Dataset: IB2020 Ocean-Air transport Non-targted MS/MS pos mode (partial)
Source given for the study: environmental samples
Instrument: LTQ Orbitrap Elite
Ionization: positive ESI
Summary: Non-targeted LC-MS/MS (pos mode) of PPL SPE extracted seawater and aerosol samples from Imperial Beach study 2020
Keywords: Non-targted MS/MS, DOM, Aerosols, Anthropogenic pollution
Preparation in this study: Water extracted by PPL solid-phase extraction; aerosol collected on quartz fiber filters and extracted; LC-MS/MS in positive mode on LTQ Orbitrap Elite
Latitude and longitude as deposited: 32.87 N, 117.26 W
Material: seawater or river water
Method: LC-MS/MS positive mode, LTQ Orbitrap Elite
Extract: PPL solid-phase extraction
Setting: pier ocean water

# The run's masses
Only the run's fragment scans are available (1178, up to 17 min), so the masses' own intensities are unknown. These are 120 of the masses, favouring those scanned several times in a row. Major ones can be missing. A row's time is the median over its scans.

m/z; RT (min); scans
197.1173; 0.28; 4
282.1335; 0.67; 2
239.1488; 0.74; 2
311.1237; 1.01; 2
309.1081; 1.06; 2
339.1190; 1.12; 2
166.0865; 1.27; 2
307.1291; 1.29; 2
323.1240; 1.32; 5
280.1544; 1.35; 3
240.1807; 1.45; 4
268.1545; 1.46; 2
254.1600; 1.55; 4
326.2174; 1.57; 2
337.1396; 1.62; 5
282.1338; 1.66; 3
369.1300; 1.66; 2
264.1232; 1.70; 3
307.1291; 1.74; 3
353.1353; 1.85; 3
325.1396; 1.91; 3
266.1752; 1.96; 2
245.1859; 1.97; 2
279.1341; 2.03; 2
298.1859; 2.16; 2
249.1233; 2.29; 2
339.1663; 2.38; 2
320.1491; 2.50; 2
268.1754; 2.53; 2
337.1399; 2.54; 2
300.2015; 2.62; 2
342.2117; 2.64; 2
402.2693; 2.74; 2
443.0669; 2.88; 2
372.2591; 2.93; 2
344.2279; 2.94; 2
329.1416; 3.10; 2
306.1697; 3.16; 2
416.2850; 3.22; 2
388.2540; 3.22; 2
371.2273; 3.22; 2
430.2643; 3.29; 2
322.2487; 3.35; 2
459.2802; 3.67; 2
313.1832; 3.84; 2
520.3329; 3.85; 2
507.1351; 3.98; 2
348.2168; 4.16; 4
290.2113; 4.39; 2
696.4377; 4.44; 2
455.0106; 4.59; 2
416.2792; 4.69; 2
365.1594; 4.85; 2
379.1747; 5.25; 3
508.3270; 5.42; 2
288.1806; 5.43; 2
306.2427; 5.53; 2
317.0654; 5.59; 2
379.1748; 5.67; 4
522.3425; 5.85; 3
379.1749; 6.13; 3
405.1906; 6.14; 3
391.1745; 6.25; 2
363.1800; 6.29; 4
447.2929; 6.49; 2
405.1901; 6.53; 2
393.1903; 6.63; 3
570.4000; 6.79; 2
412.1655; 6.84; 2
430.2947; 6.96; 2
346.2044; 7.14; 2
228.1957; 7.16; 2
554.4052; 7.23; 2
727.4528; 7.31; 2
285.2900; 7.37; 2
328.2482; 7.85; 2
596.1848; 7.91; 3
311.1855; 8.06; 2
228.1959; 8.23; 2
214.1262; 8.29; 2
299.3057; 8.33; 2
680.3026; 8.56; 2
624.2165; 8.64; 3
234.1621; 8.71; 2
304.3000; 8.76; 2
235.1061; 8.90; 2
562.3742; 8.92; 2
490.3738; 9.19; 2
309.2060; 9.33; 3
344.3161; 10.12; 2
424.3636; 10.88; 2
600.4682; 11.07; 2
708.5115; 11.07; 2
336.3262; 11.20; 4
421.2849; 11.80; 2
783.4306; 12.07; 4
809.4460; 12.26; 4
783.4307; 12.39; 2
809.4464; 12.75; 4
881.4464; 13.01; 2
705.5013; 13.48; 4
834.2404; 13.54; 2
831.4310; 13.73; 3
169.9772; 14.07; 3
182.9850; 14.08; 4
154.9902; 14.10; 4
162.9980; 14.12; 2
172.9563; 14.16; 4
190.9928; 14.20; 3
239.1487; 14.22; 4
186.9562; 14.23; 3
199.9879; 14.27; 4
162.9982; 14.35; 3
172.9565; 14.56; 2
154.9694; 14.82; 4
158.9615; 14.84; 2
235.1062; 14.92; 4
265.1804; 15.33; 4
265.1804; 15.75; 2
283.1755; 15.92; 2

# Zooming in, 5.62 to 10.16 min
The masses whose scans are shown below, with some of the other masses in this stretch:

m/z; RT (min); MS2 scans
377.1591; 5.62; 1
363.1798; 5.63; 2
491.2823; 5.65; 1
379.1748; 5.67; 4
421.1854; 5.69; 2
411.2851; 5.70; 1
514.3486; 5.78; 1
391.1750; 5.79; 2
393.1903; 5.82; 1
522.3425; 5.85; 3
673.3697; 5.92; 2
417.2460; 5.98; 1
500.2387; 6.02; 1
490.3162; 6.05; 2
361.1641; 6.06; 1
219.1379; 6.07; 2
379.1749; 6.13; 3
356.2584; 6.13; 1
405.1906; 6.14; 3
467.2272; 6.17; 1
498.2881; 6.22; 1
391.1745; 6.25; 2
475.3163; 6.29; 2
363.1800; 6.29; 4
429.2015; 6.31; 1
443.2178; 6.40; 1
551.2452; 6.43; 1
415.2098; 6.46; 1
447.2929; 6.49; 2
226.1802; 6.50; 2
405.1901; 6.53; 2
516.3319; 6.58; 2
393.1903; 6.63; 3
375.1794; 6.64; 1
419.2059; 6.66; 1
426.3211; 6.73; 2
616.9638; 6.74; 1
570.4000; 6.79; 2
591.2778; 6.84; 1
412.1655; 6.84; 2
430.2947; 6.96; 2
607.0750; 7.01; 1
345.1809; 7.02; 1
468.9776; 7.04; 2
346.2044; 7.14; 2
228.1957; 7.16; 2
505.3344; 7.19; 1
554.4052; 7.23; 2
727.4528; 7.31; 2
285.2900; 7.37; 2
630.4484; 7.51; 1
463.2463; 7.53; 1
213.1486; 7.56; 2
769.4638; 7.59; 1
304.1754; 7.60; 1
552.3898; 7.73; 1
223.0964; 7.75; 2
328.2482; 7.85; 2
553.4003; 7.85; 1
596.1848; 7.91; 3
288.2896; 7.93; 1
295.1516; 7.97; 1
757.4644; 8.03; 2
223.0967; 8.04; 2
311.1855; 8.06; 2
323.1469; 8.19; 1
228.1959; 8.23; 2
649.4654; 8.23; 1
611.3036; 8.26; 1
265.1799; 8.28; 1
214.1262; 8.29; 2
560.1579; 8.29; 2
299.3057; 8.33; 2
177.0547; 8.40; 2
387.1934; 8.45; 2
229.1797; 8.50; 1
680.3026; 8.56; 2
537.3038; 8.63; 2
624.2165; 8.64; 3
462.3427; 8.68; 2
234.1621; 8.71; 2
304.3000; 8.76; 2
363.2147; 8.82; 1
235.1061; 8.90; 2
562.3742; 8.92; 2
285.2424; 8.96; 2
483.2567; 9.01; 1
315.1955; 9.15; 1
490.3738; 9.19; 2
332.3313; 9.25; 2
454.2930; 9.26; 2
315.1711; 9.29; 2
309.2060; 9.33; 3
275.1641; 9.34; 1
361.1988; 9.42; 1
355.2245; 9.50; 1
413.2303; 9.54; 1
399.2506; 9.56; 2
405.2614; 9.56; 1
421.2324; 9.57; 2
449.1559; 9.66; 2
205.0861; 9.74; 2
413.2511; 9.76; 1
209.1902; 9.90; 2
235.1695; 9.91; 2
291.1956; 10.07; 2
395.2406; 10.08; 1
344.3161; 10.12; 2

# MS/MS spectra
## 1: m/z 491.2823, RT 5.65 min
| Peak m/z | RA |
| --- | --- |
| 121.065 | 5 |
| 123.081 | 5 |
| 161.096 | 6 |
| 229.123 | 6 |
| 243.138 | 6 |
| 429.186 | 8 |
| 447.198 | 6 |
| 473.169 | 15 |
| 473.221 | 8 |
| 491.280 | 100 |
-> Ion formula probably C22H44NaO10+. This ion alone may not settle the call.

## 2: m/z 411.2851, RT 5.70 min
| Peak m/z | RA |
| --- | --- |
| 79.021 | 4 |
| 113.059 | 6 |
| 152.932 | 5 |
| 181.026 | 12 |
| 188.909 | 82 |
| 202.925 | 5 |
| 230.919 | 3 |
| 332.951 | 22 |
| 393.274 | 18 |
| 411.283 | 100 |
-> Ion formula probably C22H39N2O5+. This scan alone may not settle the call.

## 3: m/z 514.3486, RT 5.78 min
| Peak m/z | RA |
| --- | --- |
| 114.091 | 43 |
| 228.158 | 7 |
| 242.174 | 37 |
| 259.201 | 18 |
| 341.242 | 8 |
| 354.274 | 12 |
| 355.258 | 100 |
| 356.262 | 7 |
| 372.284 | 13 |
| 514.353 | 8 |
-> [M+H]+ of C26H47N3O7, probably COC(=O)CCCCCNC(=O)CCCCCNC(=O)CCCCCNC(=O)CCCCC(=O)OC.
Ranked candidates for C26H47N3O7 [M+H]+: COC(=O)CCCCCNC(=O)CCCCCNC(=O)CCCCCNC(=O)CCCCC(=O)OC (0.74); not listed (0.26)
Peak assignments: m/z 114.091 C6H12NO+; m/z 228.158 C12H22NO3+; m/z 242.174 C13H24NO3+ from *CCCCCC(=O)NCCCCCC(=O)OC; m/z 259.201 C13H27N2O3+ from *NCCCCCC(=O)NCCCCCC(=O)OC; m/z 341.242 C18H33N2O4+; m/z 354.274 C19H36N3O3+; m/z 355.258 C19H35N2O4+ from *CCCCCC(=O)NCCCCCC(=O)NCCCCCC(=O)OC; m/z 372.284 C19H38N3O4+ from *NCCCCCC(=O)NCCCCCC(=O)NCCCCCC(=O)OC

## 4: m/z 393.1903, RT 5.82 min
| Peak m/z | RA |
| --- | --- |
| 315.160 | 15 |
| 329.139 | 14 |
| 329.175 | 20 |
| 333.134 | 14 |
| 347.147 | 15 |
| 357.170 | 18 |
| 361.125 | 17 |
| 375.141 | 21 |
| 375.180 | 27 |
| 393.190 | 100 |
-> C21H29O7+; most likely C21H28O7 as [M+H]+. No structure assigned.

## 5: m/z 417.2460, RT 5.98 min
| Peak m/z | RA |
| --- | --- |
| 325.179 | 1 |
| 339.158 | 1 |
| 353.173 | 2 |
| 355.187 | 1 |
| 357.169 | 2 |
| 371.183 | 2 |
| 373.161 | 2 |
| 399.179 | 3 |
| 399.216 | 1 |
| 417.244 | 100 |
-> Composition C19H38NaO8+; not identified further. This ion alone may not settle the call.

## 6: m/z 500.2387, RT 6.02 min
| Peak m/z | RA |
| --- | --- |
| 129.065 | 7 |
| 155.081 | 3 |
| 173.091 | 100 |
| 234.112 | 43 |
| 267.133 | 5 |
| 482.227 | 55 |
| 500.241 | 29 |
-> Ion formula probably C26H34N3O7+.
Peak assignments: m/z 129.065 C5H9N2O2+; m/z 173.091 C7H13N2O3+; m/z 234.112 C13H16NO3+; m/z 267.133 C13H19N2O4+; m/z 482.227 C26H32N3O6+ (loss of H2O); m/z 500.241 C26H34N3O7+ precursor

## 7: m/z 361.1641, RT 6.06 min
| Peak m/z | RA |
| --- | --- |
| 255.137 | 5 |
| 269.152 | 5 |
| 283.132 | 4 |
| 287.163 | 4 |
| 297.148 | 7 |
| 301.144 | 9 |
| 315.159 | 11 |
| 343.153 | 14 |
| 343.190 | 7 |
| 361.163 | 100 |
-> C20H25O6+; most likely C20H24O6 as [M+H]+. No structure assigned.
Peak assignments: m/z 255.137 C17H19O2+; m/z 269.152 C18H21O2+ (loss of C2H4O4); m/z 283.132 C18H19O3+ (loss of C2H6O3); m/z 287.163 C18H23O3+ (loss of C2H2O3); m/z 297.148 C19H21O3+ (loss of CH2O2 + H2O); m/z 315.159 C19H23O4+ (loss of CH2O2); m/z 343.153 C20H23O5+ (loss of H2O); m/z 361.163 C20H25O6+ precursor

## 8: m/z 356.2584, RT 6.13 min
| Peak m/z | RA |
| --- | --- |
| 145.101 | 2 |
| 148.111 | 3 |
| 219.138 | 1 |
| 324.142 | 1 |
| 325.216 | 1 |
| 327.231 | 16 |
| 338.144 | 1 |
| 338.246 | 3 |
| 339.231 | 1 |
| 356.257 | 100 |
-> C23H34NO2+; most likely C23H33NO2 as [M+H]+. No structure assigned.
Peak assignments: m/z 145.101 C11H13+; m/z 148.111 C10H14N+; m/z 219.138 C14H19O2+; m/z 325.216 C22H29O2+ (loss of CH5N); m/z 327.231 C22H31O2+ (loss of CH3N); m/z 338.246 C23H32NO+ (loss of H2O); m/z 339.231 C23H31O2+ (loss of NH3); m/z 356.257 C23H34NO2+ precursor

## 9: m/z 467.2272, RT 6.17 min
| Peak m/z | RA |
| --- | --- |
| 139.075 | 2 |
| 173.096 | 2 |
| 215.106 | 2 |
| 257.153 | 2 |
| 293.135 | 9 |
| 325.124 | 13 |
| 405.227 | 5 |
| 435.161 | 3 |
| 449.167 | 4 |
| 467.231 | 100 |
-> Low-mass fragments fit 139.075 C8H11O2+. Formula: undetermined. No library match.

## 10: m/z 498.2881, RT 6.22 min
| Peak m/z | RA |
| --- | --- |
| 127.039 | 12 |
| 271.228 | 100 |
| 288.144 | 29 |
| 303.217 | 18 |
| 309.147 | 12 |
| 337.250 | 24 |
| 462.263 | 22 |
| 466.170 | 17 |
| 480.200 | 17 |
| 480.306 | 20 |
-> [M+H-H2O]+ of C26H45NO7S; a weak lead is Taurocholic acid, CC(CCC(=O)NCCS(=O)(=O)O)C1CCC2C3C(O)CC4CC(O)CCC4(C)C3CC(O)C12C or something close to it.

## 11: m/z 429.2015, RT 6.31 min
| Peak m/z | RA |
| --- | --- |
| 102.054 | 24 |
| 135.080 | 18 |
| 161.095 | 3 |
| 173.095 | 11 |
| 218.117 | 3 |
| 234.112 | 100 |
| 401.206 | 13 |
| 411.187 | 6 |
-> C23H29N2O6+; most likely C23H28N2O6 as [M+H]+. No structure assigned.
Ranked candidates for C23H28N2O6 [M+H]+: CC(C)(c1ccc(OCC(O)CNC=O)cc1)c1ccc(OCC2CNC(=O)O2)cc1 (in silico) (0.15); not listed (0.85)
Peak assignments: m/z 102.054 C4H8NO2+; m/z 135.080 C9H11O+; m/z 173.095 C12H13O+; m/z 234.112 C13H16NO3+; m/z 401.206 C22H29N2O5+ (loss of CO)

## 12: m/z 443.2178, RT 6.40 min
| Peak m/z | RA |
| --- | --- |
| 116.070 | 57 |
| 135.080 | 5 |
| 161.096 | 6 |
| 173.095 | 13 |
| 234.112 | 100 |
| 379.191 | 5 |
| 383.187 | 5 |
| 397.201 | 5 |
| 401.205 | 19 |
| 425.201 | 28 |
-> Losses from the precursor: C2H2O to 401.205. Low-mass fragments fit 116.070 C5H10NO2+. Formula: undetermined. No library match.

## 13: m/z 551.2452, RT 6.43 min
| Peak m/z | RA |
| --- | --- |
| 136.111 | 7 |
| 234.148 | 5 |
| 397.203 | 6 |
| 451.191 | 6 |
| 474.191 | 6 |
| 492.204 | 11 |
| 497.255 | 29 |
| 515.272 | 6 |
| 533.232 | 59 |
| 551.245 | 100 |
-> Losses from the precursor: H2O to 533.232. Low-mass fragments fit 136.111 C9H14N+. Formula: undetermined. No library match.

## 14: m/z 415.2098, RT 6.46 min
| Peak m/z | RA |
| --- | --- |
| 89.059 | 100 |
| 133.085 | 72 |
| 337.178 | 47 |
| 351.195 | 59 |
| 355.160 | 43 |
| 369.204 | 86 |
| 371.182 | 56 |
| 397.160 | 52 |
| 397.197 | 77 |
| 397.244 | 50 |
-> Losses from the precursor: H2O to 397.197, CH2O2 to 369.204. Low-mass fragments fit 133.085 C6H13O3+, 89.059 C4H9O2+. Formula: undetermined. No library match.

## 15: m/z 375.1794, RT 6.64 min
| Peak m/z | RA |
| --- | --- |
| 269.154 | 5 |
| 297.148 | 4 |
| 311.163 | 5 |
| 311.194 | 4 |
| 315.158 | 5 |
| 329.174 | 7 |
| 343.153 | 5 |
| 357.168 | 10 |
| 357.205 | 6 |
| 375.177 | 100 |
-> C21H27O6+; most likely C21H26O6 as [M+H]+. No structure assigned.
Peak assignments: m/z 269.154 C18H21O2+; m/z 297.148 C19H21O3+ (loss of C2H6O3); m/z 311.163 C20H23O3+ (loss of CH2O2 + H2O); m/z 315.158 C19H23O4+ (loss of C2H4O2); m/z 329.174 C20H25O4+ (loss of CH2O2); m/z 343.153 C20H23O5+ (loss of CH4O); m/z 357.168 C21H25O5+ (loss of H2O); m/z 375.177 C21H27O6+ precursor

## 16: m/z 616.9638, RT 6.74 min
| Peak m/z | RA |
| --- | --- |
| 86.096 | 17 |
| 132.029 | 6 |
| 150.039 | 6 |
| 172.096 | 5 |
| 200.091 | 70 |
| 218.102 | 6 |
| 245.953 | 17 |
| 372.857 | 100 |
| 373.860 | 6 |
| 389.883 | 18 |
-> Low-mass fragments fit 172.096 C8H14NO3+, 86.096 C5H12N+. Formula: undetermined. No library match.

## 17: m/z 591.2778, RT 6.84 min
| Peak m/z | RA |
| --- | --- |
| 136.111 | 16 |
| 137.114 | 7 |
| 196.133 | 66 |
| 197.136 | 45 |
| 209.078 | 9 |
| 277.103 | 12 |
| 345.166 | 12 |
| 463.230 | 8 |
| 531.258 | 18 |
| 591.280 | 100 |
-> Low-mass fragments fit 136.111 C9H14N+. Formula: undetermined. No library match.

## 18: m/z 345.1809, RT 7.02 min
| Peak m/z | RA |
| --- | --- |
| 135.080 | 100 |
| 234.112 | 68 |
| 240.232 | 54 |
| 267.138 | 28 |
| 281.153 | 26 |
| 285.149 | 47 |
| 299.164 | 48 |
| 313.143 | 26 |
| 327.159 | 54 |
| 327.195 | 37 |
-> Ion formula probably C19H25N2O4+.

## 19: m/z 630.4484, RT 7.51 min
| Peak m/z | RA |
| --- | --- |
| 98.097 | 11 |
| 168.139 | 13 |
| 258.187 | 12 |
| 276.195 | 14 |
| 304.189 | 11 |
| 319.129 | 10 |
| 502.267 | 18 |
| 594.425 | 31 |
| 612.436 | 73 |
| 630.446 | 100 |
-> Ion formula probably C36H60N3O6+.
Peak assignments: m/z 98.097 C6H12N+; m/z 168.139 C10H18NO+; m/z 276.195 C17H26NO2+; m/z 304.189 C18H26NO3+; m/z 594.425 C36H56N3O4+ (loss of 2 H2O); m/z 612.436 C36H58N3O5+ (loss of H2O); m/z 630.446 C36H60N3O6+ precursor

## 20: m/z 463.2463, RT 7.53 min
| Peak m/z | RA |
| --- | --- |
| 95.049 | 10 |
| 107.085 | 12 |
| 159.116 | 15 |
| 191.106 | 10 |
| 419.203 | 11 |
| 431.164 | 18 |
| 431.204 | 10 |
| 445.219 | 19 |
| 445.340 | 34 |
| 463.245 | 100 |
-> Low-mass fragments fit 159.116 C12H15+, 107.085 C8H11+, 95.049 C6H7O+. Formula: undetermined. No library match.

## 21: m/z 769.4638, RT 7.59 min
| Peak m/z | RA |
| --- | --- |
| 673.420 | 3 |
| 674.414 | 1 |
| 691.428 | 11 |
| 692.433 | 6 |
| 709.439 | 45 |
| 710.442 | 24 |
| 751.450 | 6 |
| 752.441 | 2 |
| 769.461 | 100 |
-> Losses from the precursor: H2O to 751.450, C2H4O2 to 709.439. Formula: undetermined. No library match.

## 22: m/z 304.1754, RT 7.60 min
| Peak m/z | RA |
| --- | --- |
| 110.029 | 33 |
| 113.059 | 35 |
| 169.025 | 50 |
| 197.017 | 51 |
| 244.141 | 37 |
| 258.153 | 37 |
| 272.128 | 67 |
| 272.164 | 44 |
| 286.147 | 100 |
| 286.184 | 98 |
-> Composition C14H26NO6+; not identified further. This scan alone may not settle the call.

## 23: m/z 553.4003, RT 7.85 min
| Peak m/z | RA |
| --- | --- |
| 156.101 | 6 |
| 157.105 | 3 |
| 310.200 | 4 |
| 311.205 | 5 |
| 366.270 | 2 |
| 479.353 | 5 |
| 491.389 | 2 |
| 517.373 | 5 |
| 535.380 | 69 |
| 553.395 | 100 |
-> Ion formula probably C34H53N2O4+.

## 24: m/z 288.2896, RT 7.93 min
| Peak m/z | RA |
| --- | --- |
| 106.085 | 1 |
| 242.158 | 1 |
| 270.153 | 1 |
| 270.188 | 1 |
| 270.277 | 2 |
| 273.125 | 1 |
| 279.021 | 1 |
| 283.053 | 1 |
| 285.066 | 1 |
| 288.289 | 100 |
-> Composition C17H38NO2+; not identified further.

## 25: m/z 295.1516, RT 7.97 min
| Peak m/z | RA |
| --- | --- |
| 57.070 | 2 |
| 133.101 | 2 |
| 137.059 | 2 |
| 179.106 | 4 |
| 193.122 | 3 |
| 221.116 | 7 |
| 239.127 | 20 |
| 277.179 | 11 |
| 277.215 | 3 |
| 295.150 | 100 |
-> Low-mass fragments fit 133.101 C10H13+, 57.070 C4H9+. Formula: undetermined. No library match.

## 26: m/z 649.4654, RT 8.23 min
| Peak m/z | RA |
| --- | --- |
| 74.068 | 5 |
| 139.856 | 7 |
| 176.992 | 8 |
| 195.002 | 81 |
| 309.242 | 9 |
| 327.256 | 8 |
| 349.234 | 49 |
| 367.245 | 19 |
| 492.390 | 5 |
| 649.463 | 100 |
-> Ion formula probably C36H66NaO8+. This ion alone may not settle the call.

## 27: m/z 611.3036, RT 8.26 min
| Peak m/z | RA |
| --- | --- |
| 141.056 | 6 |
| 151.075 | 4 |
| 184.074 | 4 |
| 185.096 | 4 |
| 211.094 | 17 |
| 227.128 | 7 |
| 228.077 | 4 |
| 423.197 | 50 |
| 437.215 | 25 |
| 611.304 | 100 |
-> Ion formula probably C29H48NaO12+.
Peak assignments: m/z 151.075 C9H11O2+; m/z 185.096 C13H13O+; m/z 211.094 C9H16NaO4+; m/z 423.197 C20H32NaO8+; m/z 437.215 C23H33O8+; m/z 611.304 C29H48NaO12+ precursor

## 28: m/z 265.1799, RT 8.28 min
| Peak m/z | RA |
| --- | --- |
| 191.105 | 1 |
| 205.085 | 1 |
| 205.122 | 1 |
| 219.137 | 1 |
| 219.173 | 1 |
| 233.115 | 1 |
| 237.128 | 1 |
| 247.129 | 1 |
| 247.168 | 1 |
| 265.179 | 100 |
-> Ion formula probably C16H25O3+.
Peak assignments: m/z 191.105 C12H15O2+ (loss of C4H10O); m/z 205.122 C13H17O2+ (loss of C3H8O); m/z 219.137 C14H19O2+ (loss of C2H6O); m/z 219.173 C15H23O+ (loss of CH2O2); m/z 247.168 C16H23O2+ (loss of H2O); m/z 265.179 C16H25O3+ precursor

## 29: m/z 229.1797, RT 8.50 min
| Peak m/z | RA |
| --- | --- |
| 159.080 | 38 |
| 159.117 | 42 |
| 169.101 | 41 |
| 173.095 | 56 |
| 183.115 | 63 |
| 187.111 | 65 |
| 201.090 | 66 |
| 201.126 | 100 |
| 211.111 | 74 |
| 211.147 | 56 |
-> Formula: undetermined. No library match.

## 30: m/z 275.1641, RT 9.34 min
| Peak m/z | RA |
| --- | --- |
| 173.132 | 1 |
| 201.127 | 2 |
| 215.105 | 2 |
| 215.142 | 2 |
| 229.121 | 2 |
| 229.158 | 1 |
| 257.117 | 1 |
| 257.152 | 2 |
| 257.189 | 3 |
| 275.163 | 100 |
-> Composition C17H23O3+; not identified further. This scan alone may not settle the call.
Ranked candidates for C17H22O3 [M+H]+: Podocarpic acid, CC1(C(=O)O)CCCC2(C)c3cc(O)ccc3CCC12 (0.18); not listed (0.82)
Peak assignments: m/z 173.132 C13H17+; m/z 201.127 C14H17O+ (loss of C3H6O2); m/z 215.105 C14H15O2+ (loss of C3H8O); m/z 215.142 C15H19O+ (loss of C2H4O2); m/z 229.121 C15H17O2+ (loss of C2H6O); m/z 229.158 C16H21O+ (loss of CH2O2); m/z 257.152 C17H21O2+ (loss of H2O); m/z 275.163 C17H23O3+ precursor

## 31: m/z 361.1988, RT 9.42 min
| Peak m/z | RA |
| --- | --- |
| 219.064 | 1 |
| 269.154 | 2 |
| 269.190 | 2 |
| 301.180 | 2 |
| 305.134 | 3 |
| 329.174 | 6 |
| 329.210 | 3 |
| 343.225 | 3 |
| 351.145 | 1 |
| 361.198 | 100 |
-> Ion formula probably C19H30NaO5+.

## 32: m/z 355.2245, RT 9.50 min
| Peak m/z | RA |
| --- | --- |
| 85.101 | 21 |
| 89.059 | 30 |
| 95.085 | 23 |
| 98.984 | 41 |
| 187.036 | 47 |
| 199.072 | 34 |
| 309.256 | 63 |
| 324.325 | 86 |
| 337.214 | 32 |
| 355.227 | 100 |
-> Ion formula probably C16H36O6P+.
Ranked candidates for C16H35O6P [M+H]+: 2-(2-dodecoxyethoxy)ethyl dihydrogen phosphate, CCCCCCCCCCCCOCCOCCOP(=O)(O)O (0.09); CCCCCCCCCCCCOP(=O)(O)OCCOCCO (in silico) (0.07); not listed (0.84)
Peak assignments: m/z 85.101 C6H13+; m/z 89.059 C4H9O2+; m/z 95.085 C7H11+; m/z 98.984 H4O4P+; m/z 187.036 C4H12O6P+; m/z 199.072 C6H16O5P+; m/z 355.227 C16H36O6P+ precursor

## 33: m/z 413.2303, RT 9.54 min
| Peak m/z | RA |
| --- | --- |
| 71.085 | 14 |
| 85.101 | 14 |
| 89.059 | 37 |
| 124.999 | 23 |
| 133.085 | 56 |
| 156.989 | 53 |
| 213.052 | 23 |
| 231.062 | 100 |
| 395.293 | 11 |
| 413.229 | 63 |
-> Ion formula probably C23H34NaO5+. This scan alone may not settle the call.
Peak assignments: m/z 71.085 C5H11+; m/z 85.101 C6H13+; m/z 213.052 C11H10NaO3+; m/z 231.062 C11H12NaO4+; m/z 413.229 C23H34NaO5+ precursor

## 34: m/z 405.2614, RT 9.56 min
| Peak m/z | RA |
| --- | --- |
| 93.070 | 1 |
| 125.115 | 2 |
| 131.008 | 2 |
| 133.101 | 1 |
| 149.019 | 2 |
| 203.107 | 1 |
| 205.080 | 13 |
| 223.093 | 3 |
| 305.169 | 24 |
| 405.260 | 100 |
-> Ion formula probably C22H38NaO5+.

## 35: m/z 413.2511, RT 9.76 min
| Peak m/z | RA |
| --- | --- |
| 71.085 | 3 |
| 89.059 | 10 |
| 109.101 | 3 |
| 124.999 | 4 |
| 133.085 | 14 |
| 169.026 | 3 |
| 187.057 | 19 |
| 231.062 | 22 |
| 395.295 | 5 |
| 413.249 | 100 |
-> Low-mass fragments fit 133.085 C6H13O3+, 109.101 C8H13+, 89.059 C4H9O2+, 71.085 C5H11+. Candidate ion formulas, none certain: C20H38NaO7+, score 0.12. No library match.

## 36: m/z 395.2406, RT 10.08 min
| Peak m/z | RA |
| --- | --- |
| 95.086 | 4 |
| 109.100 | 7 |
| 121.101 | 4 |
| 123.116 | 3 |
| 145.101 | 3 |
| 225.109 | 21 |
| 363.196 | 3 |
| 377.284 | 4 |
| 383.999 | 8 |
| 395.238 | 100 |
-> Ion formula probably C20H36NaO6+.
Peak assignments: m/z 95.086 C7H11+; m/z 109.100 C8H13+; m/z 121.101 C9H13+; m/z 123.116 C9H15+; m/z 145.101 C11H13+; m/z 225.109 C10H18NaO4+; m/z 395.238 C20H36NaO6+ precursor

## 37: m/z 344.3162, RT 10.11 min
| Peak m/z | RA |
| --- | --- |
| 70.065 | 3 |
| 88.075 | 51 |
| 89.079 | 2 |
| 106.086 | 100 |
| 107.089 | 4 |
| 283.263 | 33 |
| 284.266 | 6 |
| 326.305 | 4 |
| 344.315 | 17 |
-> [M+H]+ of C20H41NO3; probably N,N-bis(2-hydroxyethyl)hexadecanamide, CCCCCCCCCCCCCCCC(=O)N(CCO)CCO or a near isomer. Likely class: Fatty Acyls.
Peak assignments: m/z 88.075 C4H10NO+; m/z 106.086 C4H12NO2+; m/z 283.263 C18H35O2+ (loss of C2H7NO); m/z 326.305 C20H40NO2+ (loss of H2O); m/z 344.315 C20H42NO3+ precursor

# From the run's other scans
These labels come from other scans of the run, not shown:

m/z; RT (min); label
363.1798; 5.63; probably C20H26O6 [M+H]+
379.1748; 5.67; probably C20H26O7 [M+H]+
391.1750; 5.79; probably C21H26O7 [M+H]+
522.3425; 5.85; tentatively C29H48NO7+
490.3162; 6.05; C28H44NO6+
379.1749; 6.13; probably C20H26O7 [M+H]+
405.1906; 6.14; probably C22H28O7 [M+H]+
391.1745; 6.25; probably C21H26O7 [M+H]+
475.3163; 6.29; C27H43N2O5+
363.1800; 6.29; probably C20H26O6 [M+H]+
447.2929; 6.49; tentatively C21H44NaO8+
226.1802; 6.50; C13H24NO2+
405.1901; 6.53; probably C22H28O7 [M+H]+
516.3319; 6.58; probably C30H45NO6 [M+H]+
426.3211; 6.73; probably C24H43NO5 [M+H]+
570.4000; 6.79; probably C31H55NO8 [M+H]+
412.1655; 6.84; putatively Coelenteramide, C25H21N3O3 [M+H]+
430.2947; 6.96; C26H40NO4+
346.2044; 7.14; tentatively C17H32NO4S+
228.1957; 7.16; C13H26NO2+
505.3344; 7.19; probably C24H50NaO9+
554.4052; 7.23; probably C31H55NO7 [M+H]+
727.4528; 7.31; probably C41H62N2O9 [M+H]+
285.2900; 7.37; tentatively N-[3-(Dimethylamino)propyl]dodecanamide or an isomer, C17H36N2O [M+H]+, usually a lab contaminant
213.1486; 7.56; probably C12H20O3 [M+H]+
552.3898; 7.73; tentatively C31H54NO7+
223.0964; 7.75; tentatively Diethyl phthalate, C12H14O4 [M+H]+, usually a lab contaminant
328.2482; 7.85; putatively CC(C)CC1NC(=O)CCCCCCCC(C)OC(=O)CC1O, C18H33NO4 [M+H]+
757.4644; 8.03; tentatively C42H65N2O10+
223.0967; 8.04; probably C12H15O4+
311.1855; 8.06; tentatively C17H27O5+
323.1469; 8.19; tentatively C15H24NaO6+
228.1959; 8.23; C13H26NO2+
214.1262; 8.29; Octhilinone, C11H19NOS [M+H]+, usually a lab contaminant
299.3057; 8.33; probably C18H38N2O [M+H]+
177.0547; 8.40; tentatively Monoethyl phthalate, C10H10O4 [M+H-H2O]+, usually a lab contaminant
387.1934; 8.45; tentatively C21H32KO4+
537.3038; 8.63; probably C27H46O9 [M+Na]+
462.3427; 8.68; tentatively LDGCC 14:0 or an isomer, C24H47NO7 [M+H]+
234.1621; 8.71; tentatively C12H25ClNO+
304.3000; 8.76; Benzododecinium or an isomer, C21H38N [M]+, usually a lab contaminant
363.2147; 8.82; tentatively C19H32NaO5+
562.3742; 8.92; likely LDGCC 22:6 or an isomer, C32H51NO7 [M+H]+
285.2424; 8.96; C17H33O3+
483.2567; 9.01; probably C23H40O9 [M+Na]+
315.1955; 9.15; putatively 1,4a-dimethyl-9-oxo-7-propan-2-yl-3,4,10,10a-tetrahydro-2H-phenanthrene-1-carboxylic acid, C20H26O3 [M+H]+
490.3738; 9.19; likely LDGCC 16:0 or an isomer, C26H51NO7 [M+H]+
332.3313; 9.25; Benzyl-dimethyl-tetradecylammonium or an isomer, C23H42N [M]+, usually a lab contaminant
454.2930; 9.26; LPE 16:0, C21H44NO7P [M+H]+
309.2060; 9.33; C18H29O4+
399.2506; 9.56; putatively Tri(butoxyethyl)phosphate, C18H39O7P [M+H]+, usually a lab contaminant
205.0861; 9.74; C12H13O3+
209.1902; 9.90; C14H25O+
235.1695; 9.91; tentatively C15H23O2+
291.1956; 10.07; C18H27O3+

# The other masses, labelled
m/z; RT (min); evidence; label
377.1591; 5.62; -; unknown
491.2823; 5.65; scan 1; tentatively C22H44NaO10+
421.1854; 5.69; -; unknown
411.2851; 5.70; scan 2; tentatively C22H39N2O5+
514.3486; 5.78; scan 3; likely COC(=O)CCCCCNC(=O)CCCCCNC(=O)CCCCCNC(=O)CCCCC(=O)OC, C26H47N3O7 [M+H]+, usually a lab contaminant
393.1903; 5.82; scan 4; probably C21H28O7 [M+H]+
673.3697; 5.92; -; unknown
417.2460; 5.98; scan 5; probably C19H38NaO8+
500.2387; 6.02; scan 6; tentatively C26H34N3O7+
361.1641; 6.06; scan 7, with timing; probably [M+H-H2O]+ of the molecule that gives 379.1749 (C20H26O7)
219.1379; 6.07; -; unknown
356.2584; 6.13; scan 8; probably C23H33NO2 [M+H]+
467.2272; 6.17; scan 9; unknown
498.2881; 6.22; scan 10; tentatively Taurocholic acid or an isomer, C26H45NO7S [M+H-H2O]+
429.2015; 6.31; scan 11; probably C23H28N2O6 [M+H]+
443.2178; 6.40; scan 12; unknown
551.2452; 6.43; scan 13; unknown
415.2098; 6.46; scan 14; unknown
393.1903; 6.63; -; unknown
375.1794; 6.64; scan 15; probably C21H26O6 [M+H]+
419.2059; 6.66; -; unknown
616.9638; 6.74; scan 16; unknown
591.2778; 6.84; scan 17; unknown
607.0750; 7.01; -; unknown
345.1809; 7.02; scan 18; tentatively C19H25N2O4+
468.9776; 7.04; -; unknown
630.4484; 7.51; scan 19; tentatively C36H60N3O6+
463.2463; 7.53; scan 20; unknown
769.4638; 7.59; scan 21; unknown
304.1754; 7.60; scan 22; probably C14H26NO6+
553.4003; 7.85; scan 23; tentatively C34H53N2O4+
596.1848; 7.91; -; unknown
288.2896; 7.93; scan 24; probably C17H38NO2+
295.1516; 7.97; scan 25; unknown
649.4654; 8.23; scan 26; tentatively C36H66NaO8+
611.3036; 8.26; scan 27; tentatively C29H48NaO12+
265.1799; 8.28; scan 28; tentatively C16H25O3+
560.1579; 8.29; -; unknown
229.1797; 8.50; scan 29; unknown
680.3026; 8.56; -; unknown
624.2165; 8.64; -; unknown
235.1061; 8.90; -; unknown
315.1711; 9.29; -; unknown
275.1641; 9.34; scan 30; probably C17H23O3+
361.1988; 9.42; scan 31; tentatively C19H30NaO5+
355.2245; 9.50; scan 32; tentatively C16H36O6P+
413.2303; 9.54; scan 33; tentatively C23H34NaO5+
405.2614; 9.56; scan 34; tentatively C22H38NaO5+
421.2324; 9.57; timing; probably [M+Na]+ of the molecule that gives 399.2506 (putatively Tri(butoxyethyl)phosphate), usually a lab contaminant
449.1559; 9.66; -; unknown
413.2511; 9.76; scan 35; unknown
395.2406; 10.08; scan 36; tentatively C20H36NaO6+
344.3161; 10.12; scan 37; likely N,N-bis(2-hydroxyethyl)hexadecanamide or an isomer, C20H41NO3 [M+H]+, usually a lab contaminant

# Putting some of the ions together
- At 6.13 min, 2 masses probably come from one molecule, C20H26O7: 379.1749 [M+H]+ and 361.1641 [M+H-H2O]+.
- At 9.56 min, 2 masses probably come from one molecule, putatively Tri(butoxyethyl)phosphate (C18H39O7P), usually a lab contaminant: 399.2506 [M+H]+ and 421.2324 [M+Na]+.